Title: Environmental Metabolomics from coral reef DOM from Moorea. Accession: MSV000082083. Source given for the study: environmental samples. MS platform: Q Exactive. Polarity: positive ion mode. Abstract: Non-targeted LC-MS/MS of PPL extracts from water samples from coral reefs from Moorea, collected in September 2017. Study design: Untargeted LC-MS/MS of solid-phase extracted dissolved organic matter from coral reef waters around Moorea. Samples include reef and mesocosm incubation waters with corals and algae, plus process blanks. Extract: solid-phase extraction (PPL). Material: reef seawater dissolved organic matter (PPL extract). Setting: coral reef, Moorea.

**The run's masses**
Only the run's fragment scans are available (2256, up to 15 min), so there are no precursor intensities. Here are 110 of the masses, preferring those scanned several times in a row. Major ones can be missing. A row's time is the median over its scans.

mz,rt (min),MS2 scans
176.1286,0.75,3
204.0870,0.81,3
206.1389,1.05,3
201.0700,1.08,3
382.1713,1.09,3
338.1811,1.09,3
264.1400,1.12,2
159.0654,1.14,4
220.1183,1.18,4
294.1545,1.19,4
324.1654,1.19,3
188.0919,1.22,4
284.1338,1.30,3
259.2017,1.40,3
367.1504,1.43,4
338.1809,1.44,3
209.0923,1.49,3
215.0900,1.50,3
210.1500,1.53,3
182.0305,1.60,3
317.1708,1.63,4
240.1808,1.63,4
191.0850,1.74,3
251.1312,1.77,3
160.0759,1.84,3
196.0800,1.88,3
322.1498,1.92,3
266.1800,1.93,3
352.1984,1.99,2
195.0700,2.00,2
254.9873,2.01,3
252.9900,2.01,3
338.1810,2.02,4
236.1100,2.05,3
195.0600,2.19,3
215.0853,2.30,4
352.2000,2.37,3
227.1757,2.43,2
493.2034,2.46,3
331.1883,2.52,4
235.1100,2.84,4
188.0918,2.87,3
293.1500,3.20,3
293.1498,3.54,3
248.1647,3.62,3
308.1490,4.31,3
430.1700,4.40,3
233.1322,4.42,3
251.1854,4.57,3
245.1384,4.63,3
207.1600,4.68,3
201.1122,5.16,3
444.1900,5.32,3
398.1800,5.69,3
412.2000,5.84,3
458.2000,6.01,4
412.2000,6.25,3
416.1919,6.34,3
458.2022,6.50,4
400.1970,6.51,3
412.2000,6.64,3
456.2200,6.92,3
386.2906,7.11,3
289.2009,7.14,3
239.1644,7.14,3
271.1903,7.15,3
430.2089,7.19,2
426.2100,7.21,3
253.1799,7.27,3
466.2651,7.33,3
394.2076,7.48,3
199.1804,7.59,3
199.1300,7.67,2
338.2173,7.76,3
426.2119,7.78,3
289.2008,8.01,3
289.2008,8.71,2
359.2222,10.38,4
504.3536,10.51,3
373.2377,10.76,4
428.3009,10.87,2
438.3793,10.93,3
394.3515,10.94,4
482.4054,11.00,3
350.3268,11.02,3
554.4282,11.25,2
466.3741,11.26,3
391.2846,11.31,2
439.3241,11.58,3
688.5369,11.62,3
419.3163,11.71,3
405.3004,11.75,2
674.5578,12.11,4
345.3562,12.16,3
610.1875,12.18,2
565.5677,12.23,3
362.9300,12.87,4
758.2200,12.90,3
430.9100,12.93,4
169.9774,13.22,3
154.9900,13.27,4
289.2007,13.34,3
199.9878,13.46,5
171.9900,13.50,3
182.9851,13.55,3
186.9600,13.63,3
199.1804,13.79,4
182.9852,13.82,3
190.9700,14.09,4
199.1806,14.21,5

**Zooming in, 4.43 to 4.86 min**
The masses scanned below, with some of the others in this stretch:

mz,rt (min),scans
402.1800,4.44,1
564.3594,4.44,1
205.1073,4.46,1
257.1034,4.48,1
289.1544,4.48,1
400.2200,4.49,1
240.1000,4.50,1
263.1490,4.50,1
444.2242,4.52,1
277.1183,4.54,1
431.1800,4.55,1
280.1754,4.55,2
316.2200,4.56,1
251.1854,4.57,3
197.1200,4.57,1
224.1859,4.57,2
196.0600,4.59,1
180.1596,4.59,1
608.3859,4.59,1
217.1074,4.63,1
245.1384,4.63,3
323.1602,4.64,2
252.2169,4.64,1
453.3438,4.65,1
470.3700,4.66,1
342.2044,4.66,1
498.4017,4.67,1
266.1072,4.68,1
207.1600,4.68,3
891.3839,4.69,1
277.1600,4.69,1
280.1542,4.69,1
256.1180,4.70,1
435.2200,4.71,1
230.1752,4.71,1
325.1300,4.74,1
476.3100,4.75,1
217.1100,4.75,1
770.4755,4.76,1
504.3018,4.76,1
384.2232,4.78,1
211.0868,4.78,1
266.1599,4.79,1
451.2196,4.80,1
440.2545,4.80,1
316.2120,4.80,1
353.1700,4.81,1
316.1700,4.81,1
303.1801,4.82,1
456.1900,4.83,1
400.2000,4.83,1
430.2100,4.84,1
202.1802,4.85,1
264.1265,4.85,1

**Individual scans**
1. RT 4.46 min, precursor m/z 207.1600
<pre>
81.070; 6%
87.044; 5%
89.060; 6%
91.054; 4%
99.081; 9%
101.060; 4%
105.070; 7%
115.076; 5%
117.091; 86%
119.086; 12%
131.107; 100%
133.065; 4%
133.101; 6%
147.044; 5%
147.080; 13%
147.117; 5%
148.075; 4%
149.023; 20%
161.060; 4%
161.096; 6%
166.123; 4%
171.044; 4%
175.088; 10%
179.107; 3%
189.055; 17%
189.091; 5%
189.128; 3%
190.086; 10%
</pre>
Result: Likely formula C10H22O4 ([M+H]+, ion C10H23O4+). Class: Organooxygen compounds.
Assigned peaks: 81.070 C6H9+ | 87.044 C4H7O2+ | 89.060 C4H9O2+ (C6H14O2 lost) | 99.081 C6H11O+ | 101.060 C5H9O2+ | 105.070 C8H9+ | 117.091 C6H13O2+ (C4H10O2 lost) | 119.086 C9H11+ | 131.107 C7H15O2+ (C3H8O2 lost)

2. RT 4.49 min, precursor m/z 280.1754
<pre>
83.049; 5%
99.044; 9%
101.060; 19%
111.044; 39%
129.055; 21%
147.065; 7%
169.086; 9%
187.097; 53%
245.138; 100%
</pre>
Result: [M+NH4]+ of C12H22O6; a weak lead is bis(2-hydroxypropyl) hexanedioate, CC(O)COC(=O)CCCCC(=O)OCC(C)O or something close to it. Class: Fatty Acyls.
Ranked candidates for C12H22O6 [M+NH4]+: bis(2-hydroxypropyl) hexanedioate, CC(O)COC(=O)CCCCC(=O)OCC(C)O: 0.39 | bis(1-hydroxypropan-2-yl) hexanedioate, CC(CO)OC(=O)CCCCC(=O)OC(C)CO: 0.07 | bis(3-hydroxypropyl) hexanedioate, O=C(CCCCC(=O)OCCCO)OCCCO: 0.04 | not listed: 0.50
Assigned peaks: 83.049 C5H7O+ | 99.044 C5H7O2+ | 101.060 C5H9O2+ (C7H17NO4 lost) | 111.044 C6H7O2+ | 129.055 C6H9O3+ | 147.065 C6H11O4+ (C6H15NO2 lost) | 169.086 C9H13O3+ | 187.097 C9H15O4+ | 245.138 C12H21O5+ (H2O + NH3 lost)

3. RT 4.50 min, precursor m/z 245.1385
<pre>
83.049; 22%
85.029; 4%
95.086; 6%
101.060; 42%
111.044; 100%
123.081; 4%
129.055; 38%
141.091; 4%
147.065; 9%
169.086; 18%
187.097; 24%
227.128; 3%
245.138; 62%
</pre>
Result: Elutes with scan 2, and the two masses fit one molecule, C12H22O6, as [M+NH4]+ there and [M+H-H2O]+ here. So this ion is probably C12H21O5+.
Assigned peaks: 83.049 C5H7O+ (C7H14O4 lost) | 85.029 C4H5O2+ (C8H16O3 lost) | 95.086 C7H11+ (C5H10O5 lost) | 101.060 C5H9O2+ (C7H12O3 lost) | 111.044 C6H7O2+ (C6H14O3 lost) | 129.055 C6H9O3+ (C6H12O2 lost) | 147.065 C6H11O4+ (C6H10O lost) | 169.086 C9H13O3+ (C3H8O2 lost) | 187.097 C9H15O4+ (C3H6O lost) | 245.138 C12H21O5+ (precursor)

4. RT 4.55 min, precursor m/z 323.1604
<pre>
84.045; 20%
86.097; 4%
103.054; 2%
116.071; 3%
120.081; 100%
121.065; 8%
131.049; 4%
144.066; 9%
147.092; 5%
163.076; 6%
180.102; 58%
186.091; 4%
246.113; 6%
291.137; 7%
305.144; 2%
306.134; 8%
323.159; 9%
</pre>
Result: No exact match. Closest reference: 3-hydroxypentanoyl phenylalanine, CCC(O)CC(=O)NC(Cc1ccccc1)C(=O)O ([M+H]+ 266.1387), shifted by +57.0215 (+C2H3NO). (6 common, 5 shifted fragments) Ion C16H23N2O5+, neutral C16H22N2O5. The link is tentative.
Assigned peaks: 103.054 C8H7+ | 116.071 C5H10NO2+ | 120.081 C8H10N+ | 121.065 C8H9O+ | 131.049 C9H7O+ (C7H16N2O4 lost) | 144.066 C6H10NO3+ (C10H13NO2 lost) | 163.076 C10H11O2+ (C6H12N2O3 lost) | 180.102 C10H14NO2+ (C6H9NO3 lost) | 323.159 C16H23N2O5+ (precursor)

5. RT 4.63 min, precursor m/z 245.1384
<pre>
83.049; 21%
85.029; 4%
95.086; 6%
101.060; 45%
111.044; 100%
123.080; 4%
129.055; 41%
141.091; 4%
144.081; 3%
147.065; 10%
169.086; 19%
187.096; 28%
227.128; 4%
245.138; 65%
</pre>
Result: Appears at about the same time as scan 2, and the two masses fit one molecule, C12H22O6, as [M+NH4]+ there and [M+H-H2O]+ here. The ion is then C12H21O5+.
Assigned peaks: 83.049 C5H7O+ (C7H14O4 lost) | 95.086 C7H11+ (C5H10O5 lost) | 101.060 C5H9O2+ (C7H12O3 lost) | 111.044 C6H7O2+ (C6H14O3 lost) | 129.055 C6H9O3+ (C6H12O2 lost) | 141.091 C8H13O2+ (C4H8O3 lost) | 147.065 C6H11O4+ (C6H10O lost) | 169.086 C9H13O3+ (C3H8O2 lost) | 187.096 C9H15O4+ (C3H6O lost) | 245.138 C12H21O5+ (precursor)

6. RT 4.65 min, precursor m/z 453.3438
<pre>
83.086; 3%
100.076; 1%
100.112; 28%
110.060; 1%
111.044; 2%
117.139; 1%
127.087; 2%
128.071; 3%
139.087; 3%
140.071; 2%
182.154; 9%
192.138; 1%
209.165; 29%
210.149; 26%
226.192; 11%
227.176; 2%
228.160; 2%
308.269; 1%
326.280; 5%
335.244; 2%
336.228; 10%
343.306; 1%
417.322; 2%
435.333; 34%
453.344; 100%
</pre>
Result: Composition C24H45N4O4+; not identified further. Class: Lactams.
Assigned peaks: 83.086 C6H11+ | 100.112 C6H14N+ | 111.044 C6H7O2+ | 127.087 C6H11N2O+ | 128.071 C6H10NO2+ | 139.087 C7H11N2O+ | 140.071 C7H10NO2+ | 182.154 C11H20NO+ | 209.165 C12H21N2O+ | 210.149 C12H20NO2+ | 226.192 C12H24N3O+ | 227.176 C12H23N2O2+ | 228.160 C12H22NO3+ | 326.280 C18H36N3O2+ (C6H9NO2 lost) | 335.244 C18H31N4O2+ (C6H14O2 lost) | 336.228 C18H30N3O3+ (C6H15NO lost) | 417.322 C24H41N4O2+ (2 H2O lost) | 435.333 C24H43N4O3+ (H2O lost) | 453.344 C24H45N4O4+ (precursor)

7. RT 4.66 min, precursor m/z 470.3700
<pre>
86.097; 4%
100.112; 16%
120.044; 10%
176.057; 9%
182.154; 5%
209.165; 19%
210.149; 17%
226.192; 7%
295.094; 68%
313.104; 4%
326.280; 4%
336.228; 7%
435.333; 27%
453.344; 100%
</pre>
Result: [M+NH4]+ of C24H44N4O4; a weak lead is O=C1CCCCC(=O)NCCCCCCNC(=O)CCCCC(=O)NCCCCCCN1 or something close to it. Class: Lactams.
Ranked candidates for C24H44N4O4 [M+NH4]+: O=C1CCCCC(=O)NCCCCCCNC(=O)CCCCC(=O)NCCCCCCN1: 0.16 | not listed: 0.84
Assigned peaks: 86.097 C5H12N+ | 100.112 C6H14N+ | 120.044 C7H6NO+ | 176.057 C7H6N5O+ | 182.154 C11H20NO+ | 209.165 C12H21N2O+ | 210.149 C12H20NO2+ | 226.192 C12H24N3O+ | 435.333 C24H43N4O3+ (H2O + NH3 lost) | 453.344 C24H45N4O4+ (NH3 lost)

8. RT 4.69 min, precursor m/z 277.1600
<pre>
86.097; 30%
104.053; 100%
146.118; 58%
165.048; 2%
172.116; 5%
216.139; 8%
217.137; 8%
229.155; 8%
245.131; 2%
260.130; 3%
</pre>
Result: Likely formula C12H24N2O3S ([M+H]+, ion C12H25N2O3S+). Class: Carboxylic acids and derivatives.
Assigned peaks: 86.097 C5H12N+ (C7H13NO3S lost) | 104.053 C4H10NS+ (C8H15NO3 lost) | 146.118 C7H16NO2+ (C5H9NOS lost) | 172.116 C9H18NS+ (C3H7NO3 lost) | 217.137 C10H21N2OS+ (C2H4O2 lost) | 229.155 C11H21N2O3+ (CH4S lost)

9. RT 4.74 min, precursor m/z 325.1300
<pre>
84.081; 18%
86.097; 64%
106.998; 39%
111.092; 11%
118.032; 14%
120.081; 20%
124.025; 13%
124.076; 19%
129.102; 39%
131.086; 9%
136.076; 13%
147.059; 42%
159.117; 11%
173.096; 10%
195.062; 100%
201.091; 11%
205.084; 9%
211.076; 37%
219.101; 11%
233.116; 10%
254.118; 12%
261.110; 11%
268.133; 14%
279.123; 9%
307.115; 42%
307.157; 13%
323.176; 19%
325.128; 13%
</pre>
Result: Low-mass fragments fit 159.117 C12H15+, 136.076 C8H10NO+, 131.086 C10H11+, 129.102 C6H13N2O+, 124.076 C7H10NO+, 120.081 C8H10N+, 111.092 C6H11N2+, 86.097 C5H12N+, 84.081 C5H10N+. Commonly read as 120.081 (phenylalanine immonium), 86.097 (leucine or isoleucine immonium), 84.081 (lysine or pipecolate immonium), though other structures fit.

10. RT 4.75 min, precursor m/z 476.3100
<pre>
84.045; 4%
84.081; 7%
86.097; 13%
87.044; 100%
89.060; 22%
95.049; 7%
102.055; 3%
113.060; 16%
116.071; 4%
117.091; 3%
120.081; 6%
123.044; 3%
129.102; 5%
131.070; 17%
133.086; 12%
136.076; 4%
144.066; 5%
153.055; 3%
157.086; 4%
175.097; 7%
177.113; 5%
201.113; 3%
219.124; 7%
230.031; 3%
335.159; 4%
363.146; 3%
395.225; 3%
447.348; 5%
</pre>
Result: Low-mass fragments fit 133.086 C6H13O3+, 131.070 C6H11O3+, 120.081 C8H10N+, 113.060 C6H9O2+, 95.049 C6H7O+, 89.060 C4H9O2+, 87.044 C4H7O2+, 86.097 C5H12N+, 84.081 C5H10N+. Commonly read as 89.060 (polyethylene glycol unit), though other structures fit.

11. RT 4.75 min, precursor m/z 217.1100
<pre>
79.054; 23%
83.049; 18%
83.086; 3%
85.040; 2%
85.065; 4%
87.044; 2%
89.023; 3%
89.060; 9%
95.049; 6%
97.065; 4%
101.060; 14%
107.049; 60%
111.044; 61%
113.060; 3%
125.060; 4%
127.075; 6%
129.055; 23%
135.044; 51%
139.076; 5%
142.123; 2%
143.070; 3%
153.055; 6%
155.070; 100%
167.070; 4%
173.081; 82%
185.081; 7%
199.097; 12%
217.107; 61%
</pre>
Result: Low-mass fragments fit 95.049 C6H7O+, 83.049 C5H7O+, 79.054 C6H7+.

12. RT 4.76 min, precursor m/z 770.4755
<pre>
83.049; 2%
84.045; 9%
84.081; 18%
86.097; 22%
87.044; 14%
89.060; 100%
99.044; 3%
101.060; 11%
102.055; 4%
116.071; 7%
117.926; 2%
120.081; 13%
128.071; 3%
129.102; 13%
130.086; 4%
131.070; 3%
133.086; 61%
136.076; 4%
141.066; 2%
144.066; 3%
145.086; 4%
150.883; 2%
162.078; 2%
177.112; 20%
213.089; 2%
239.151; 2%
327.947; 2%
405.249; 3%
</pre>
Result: Composition C33H72NO18+; not identified further. A better scan would help confirm this.
Assigned peaks: 87.044 C4H7O2+ | 89.060 C4H9O2+ | 101.060 C5H9O2+ | 133.086 C6H13O3+ | 177.112 C8H17O4+

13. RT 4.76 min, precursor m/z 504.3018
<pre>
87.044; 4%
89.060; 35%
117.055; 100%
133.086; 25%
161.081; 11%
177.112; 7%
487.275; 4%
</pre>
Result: Likely COC(=O)COCCOCCOCCOCCOCCOCCOCCOCCOCCO (C21H42O12, [M+NH4]+). Class: Carboxylic acids and derivatives.
Ranked candidates for C21H42O12 [M+NH4]+: COC(=O)COCCOCCOCCOCCOCCOCCOCCOCCOCCO: 0.79 | not listed: 0.21
Assigned peaks: 87.044 C4H7O2+ | 89.060 C4H9O2+ from *CCOCCO | 117.055 C5H9O3+ | 133.086 C6H13O3+ from *CCOCCOCCO | 161.081 C7H13O4+ | 177.112 C8H17O4+ from *CCOCCOCCOCCO

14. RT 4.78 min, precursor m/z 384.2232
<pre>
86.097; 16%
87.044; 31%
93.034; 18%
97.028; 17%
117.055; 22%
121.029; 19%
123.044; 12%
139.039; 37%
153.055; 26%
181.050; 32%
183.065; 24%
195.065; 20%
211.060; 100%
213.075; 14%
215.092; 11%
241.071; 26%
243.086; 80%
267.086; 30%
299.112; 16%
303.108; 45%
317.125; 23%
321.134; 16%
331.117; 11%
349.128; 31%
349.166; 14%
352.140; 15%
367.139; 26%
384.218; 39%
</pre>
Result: Likely formula C16H30O9 ([M+NH4]+, ion C16H34NO9+). A better scan would help confirm this.
Assigned peaks: 87.044 C4H7O2+ | 93.034 C6H5O+ | 97.028 C5H5O2+ | 117.055 C5H9O3+ | 121.029 C7H5O2+ | 123.044 C7H7O2+ | 139.039 C7H7O3+ | 153.055 C8H9O3+ | 181.050 C9H9O4+ | 183.065 C9H11O4+ | 195.065 C10H11O4+ | 211.060 C10H11O5+

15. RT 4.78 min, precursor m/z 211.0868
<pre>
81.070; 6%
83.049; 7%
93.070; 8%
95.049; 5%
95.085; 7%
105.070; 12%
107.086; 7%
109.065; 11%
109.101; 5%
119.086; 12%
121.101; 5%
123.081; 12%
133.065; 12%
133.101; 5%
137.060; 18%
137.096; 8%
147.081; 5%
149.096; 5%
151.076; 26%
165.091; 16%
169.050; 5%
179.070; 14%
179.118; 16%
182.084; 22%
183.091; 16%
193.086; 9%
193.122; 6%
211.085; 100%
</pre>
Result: Likely formula C13H10N2O ([M+H]+, ion C13H11N2O+).

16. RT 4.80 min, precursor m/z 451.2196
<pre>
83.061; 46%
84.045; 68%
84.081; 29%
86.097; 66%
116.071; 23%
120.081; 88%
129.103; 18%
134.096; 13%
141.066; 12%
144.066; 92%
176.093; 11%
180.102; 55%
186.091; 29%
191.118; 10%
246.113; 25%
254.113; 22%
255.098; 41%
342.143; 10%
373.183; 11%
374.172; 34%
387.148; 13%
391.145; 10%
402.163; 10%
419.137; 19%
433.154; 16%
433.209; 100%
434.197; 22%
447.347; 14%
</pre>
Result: Likely formula C21H30N4O7 ([M+H]+, ion C21H31N4O7+).
Assigned peaks: 83.061 C4H7N2+ | 84.045 C4H6NO+ | 84.081 C5H10N+ | 86.097 C5H12N+ | 116.071 C5H10NO2+ | 120.081 C8H10N+ | 129.103 C6H13N2O+ | 134.096 C9H12N+ | 141.066 C6H9N2O2+ | 144.066 C6H10NO3+ | 176.093 C7H14NO4+ | 180.102 C10H14NO2+ | 186.091 C12H12NO+ | 191.118 C11H15N2O+ | 246.113 C14H16NO3+ | 254.113 C11H16N3O4+ (C10H15NO3 lost) | 255.098 C11H15N2O5+ (C10H16N2O2 lost) | 374.172 C19H24N3O5+ (C2H7NO2 lost) | 433.209 C21H29N4O6+ (H2O lost)

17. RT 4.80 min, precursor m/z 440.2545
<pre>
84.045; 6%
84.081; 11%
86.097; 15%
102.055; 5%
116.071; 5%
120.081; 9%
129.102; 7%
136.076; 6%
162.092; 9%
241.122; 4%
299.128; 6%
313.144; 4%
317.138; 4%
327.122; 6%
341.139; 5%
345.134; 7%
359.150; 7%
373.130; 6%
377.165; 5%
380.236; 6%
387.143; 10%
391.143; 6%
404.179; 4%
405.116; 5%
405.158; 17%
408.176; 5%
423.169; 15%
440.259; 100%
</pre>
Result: Low-mass fragments fit 136.076 C8H10NO+, 129.102 C6H13N2O+, 120.081 C8H10N+, 116.071 C5H10NO2+, 102.055 C4H8NO2+, 86.097 C5H12N+, 84.081 C5H10N+, 84.045 C4H6NO+. Commonly read as 136.076 (tyrosine immonium), 120.081 (phenylalanine immonium), 86.097 (leucine or isoleucine immonium), though other structures fit.

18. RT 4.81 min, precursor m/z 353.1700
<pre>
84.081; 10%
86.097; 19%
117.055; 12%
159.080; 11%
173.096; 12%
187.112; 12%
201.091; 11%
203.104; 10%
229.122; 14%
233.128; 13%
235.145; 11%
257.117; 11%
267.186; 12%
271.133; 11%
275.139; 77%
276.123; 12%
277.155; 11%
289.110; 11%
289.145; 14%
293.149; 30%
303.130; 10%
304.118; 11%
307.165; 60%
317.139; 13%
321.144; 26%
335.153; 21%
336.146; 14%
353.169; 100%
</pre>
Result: Composition C17H25N2O6+; not identified further.
Assigned peaks: 84.081 C5H10N+ | 86.097 C5H12N+ | 117.055 C5H9O3+ | 159.080 C11H11O+ (C6H14N2O5 lost) | 173.096 C12H13O+ (C5H12N2O5 lost) | 187.112 C13H15O+ (C4H10N2O5 lost) | 201.091 C13H13O2+ (C4H12N2O4 lost) | 229.122 C15H17O2+ (C2H8N2O4 lost) | 233.128 C13H17N2O2+ (C4H8O4 lost) | 235.145 C13H19N2O2+ (C4H6O4 lost) | 257.117 C16H17O3+ | 275.139 C15H19N2O3+ (C2H6O3 lost) | 276.123 C15H18NO4+ (C2H7NO2 lost) | 277.155 C15H21N2O3+ (C2H4O3 lost) | 293.149 C15H21N2O4+ (C2H4O2 lost) | 304.118 C16H18NO5+ | 307.165 C16H23N2O4+ (CH2O2 lost) | 321.144 C16H21N2O5+ (CH4O lost) | 336.146 C17H22NO6+ (NH3 lost) | 353.169 C17H25N2O6+ (precursor)

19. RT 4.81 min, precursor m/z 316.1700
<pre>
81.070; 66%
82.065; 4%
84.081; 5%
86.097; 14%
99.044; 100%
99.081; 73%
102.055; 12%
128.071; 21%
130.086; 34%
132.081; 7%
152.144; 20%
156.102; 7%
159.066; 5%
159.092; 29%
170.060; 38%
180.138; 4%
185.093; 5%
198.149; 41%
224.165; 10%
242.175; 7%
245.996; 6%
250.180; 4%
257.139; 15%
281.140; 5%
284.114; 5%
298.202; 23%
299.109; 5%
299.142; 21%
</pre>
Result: Tentative formulas, best first: C14H26N3O3S+, score 0.65. Top candidate: [M+H]+ of C14H25N3O3S. If C14H26N3O3S+: assigned product ions: 299.142 C14H23N2O3S+, 242.175 C13H24NO3+, 224.165 C13H22NO2+, 198.149 C11H20NO2+, 185.093 C8H13N2O3+, 180.138 C11H18NO+, 159.092 C10H11N2+, 156.102 C8H14NO2+, 152.144 C10H18N+, 132.081 C9H10N+, 130.086 C6H12NO2+, 128.071 C6H10NO2+, 102.055 C4H8NO2+, 99.081 C6H11O+, 99.044 C5H7O2+, 86.097 C5H12N+, 84.081 C5H10N+, 82.065 C5H8N+, 81.070 C6H9+. Neutral losses: NH3 to 299.142.

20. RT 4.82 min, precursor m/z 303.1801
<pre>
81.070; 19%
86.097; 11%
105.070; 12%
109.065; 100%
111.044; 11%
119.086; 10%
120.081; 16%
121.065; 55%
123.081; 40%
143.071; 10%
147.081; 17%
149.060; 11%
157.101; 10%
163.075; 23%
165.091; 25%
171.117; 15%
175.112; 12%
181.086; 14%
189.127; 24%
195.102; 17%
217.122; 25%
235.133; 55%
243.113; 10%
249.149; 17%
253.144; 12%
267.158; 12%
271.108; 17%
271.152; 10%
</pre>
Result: Neutral losses: 2 H2O to 267.158, 3 H2O to 249.149. Low-mass fragments fit 143.071 C7H11O3+, 123.081 C8H11O+, 120.081 C8H10N+, 111.044 C6H7O2+, 109.065 C7H9O+, 86.097 C5H12N+, 81.070 C6H9+. Commonly read as 120.081 (phenylalanine immonium), though other structures fit.

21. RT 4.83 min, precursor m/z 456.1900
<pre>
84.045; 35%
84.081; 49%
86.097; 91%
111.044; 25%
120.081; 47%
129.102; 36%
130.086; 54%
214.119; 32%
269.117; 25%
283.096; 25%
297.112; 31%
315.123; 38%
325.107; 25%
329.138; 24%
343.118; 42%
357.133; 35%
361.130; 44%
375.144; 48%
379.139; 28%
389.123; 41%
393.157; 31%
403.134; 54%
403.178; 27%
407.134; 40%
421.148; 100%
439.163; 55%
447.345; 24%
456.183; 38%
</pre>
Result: Tentative composition C22H26N5O6+.
Assigned peaks: 84.045 C4H6NO+ | 84.081 C5H10N+ | 86.097 C5H12N+ | 111.044 C6H7O2+ | 120.081 C8H10N+ | 129.102 C6H13N2O+ | 130.086 C6H12NO2+ | 214.119 C9H16N3O3+ | 269.117 C17H17O3+ (C5H9N5O3 lost) | 297.112 C18H17O4+ (C4H9N5O2 lost) | 325.107 C19H17O5+ (C3H9N5O lost) | 329.138 C19H21O5+ (C3H5N5O lost) | 361.130 C20H17N4O3+ | 375.144 C21H19N4O3+ | 379.139 C20H19N4O4+ (C2H7NO2 lost) | 393.157 C21H21N4O4+ (CH5NO2 lost) | 407.134 C21H19N4O5+ | 439.163 C22H23N4O6+ (NH3 lost) | 456.183 C22H26N5O6+ (precursor)

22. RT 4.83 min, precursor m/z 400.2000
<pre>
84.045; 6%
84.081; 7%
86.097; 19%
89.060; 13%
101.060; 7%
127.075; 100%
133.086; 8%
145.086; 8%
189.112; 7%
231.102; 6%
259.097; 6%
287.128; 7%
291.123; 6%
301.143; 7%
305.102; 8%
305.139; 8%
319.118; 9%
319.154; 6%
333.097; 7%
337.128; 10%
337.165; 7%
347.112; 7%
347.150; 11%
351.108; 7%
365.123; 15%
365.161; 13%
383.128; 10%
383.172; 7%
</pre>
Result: Low-mass fragments fit 145.086 C7H13O3+, 133.086 C6H13O3+, 127.075 C7H11O2+, 101.060 C5H9O2+, 89.060 C4H9O2+, 86.097 C5H12N+, 84.081 C5H10N+, 84.045 C4H6NO+. Commonly read as 86.097 (leucine or isoleucine immonium), though other structures fit.

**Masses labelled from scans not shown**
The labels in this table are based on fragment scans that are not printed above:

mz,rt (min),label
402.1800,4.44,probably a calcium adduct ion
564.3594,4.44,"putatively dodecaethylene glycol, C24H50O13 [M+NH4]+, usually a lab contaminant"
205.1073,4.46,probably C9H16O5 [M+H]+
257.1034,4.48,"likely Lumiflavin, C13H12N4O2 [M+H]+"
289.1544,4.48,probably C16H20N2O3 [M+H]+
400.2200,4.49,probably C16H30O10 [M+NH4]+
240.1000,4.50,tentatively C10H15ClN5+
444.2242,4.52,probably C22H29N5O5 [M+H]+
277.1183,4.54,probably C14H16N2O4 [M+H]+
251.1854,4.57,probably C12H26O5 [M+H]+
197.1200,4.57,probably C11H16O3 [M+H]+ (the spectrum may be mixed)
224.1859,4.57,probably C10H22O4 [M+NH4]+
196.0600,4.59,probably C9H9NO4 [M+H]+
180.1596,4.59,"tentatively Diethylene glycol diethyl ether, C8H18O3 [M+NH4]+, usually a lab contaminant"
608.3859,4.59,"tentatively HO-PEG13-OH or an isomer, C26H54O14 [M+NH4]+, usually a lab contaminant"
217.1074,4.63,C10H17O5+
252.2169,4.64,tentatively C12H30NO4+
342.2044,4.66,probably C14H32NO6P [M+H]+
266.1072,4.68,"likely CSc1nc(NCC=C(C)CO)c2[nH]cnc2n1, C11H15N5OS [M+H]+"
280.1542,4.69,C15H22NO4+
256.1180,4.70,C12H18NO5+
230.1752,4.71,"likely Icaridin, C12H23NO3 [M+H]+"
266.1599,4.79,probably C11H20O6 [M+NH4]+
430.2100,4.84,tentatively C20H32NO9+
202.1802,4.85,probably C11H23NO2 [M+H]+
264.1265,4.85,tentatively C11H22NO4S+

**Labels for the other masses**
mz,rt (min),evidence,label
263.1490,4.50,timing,"probably [M+H]+ of the molecule that gives 280.1754 (tentatively bis(2-hydroxypropyl) hexanedioate or an isomer), usually a lab contaminant"
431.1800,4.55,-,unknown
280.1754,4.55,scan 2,"tentatively bis(2-hydroxypropyl) hexanedioate or an isomer, C12H22O6 [M+NH4]+, usually a lab contaminant"
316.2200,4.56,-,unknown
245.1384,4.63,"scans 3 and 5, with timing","probably [M+H-H2O]+ of the molecule that gives 280.1754 (tentatively bis(2-hydroxypropyl) hexanedioate or an isomer), usually a lab contaminant"
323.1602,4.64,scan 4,probably C16H22N2O5 [M+H]+
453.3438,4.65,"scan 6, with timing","probably [M+H]+ of the molecule that gives 470.3700 (tentatively O=C1CCCCC(=O)NCCCCCCNC(=O)CCCCC(=O)NCCCCCCN1 or an isomer), usually a lab contaminant"
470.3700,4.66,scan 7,"tentatively O=C1CCCCC(=O)NCCCCCCNC(=O)CCCCC(=O)NCCCCCCN1 or an isomer, C24H44N4O4 [M+NH4]+, usually a lab contaminant"
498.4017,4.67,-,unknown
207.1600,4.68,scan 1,probably C10H22O4 [M+H]+
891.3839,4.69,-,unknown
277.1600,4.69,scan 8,probably C12H24N2O3S [M+H]+
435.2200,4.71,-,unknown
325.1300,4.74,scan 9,unknown
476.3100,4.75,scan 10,unknown
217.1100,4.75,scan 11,unknown
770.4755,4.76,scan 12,probably C33H72NO18+
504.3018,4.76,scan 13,"likely COC(=O)COCCOCCOCCOCCOCCOCCOCCOCCOCCO, C21H42O12 [M+NH4]+, usually a lab contaminant"
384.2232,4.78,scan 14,probably C16H30O9 [M+NH4]+
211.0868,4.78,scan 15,probably C13H10N2O [M+H]+
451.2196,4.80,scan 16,probably C21H30N4O7 [M+H]+
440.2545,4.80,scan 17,unknown
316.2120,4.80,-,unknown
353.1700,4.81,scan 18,C17H25N2O6+
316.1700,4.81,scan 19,unknown
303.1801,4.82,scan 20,unknown
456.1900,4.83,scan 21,tentatively C22H26N5O6+
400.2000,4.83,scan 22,unknown

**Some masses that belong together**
- At 4.55 min, 3 masses probably come from one molecule, tentatively bis(2-hydroxypropyl) hexanedioate or an isomer (C12H22O6), usually a lab contaminant: 280.1754 [M+NH4]+, 263.1490 [M+H]+ and 245.1384 [M+H-H2O]+.
- At 4.66 min, 2 masses probably come from one molecule, tentatively O=C1CCCCC(=O)NCCCCCCNC(=O)CCCCC(=O)NCCCCCCN1 or an isomer (C24H44N4O4), usually a lab contaminant: 470.3700 [M+NH4]+ and 453.3438 [M+H]+.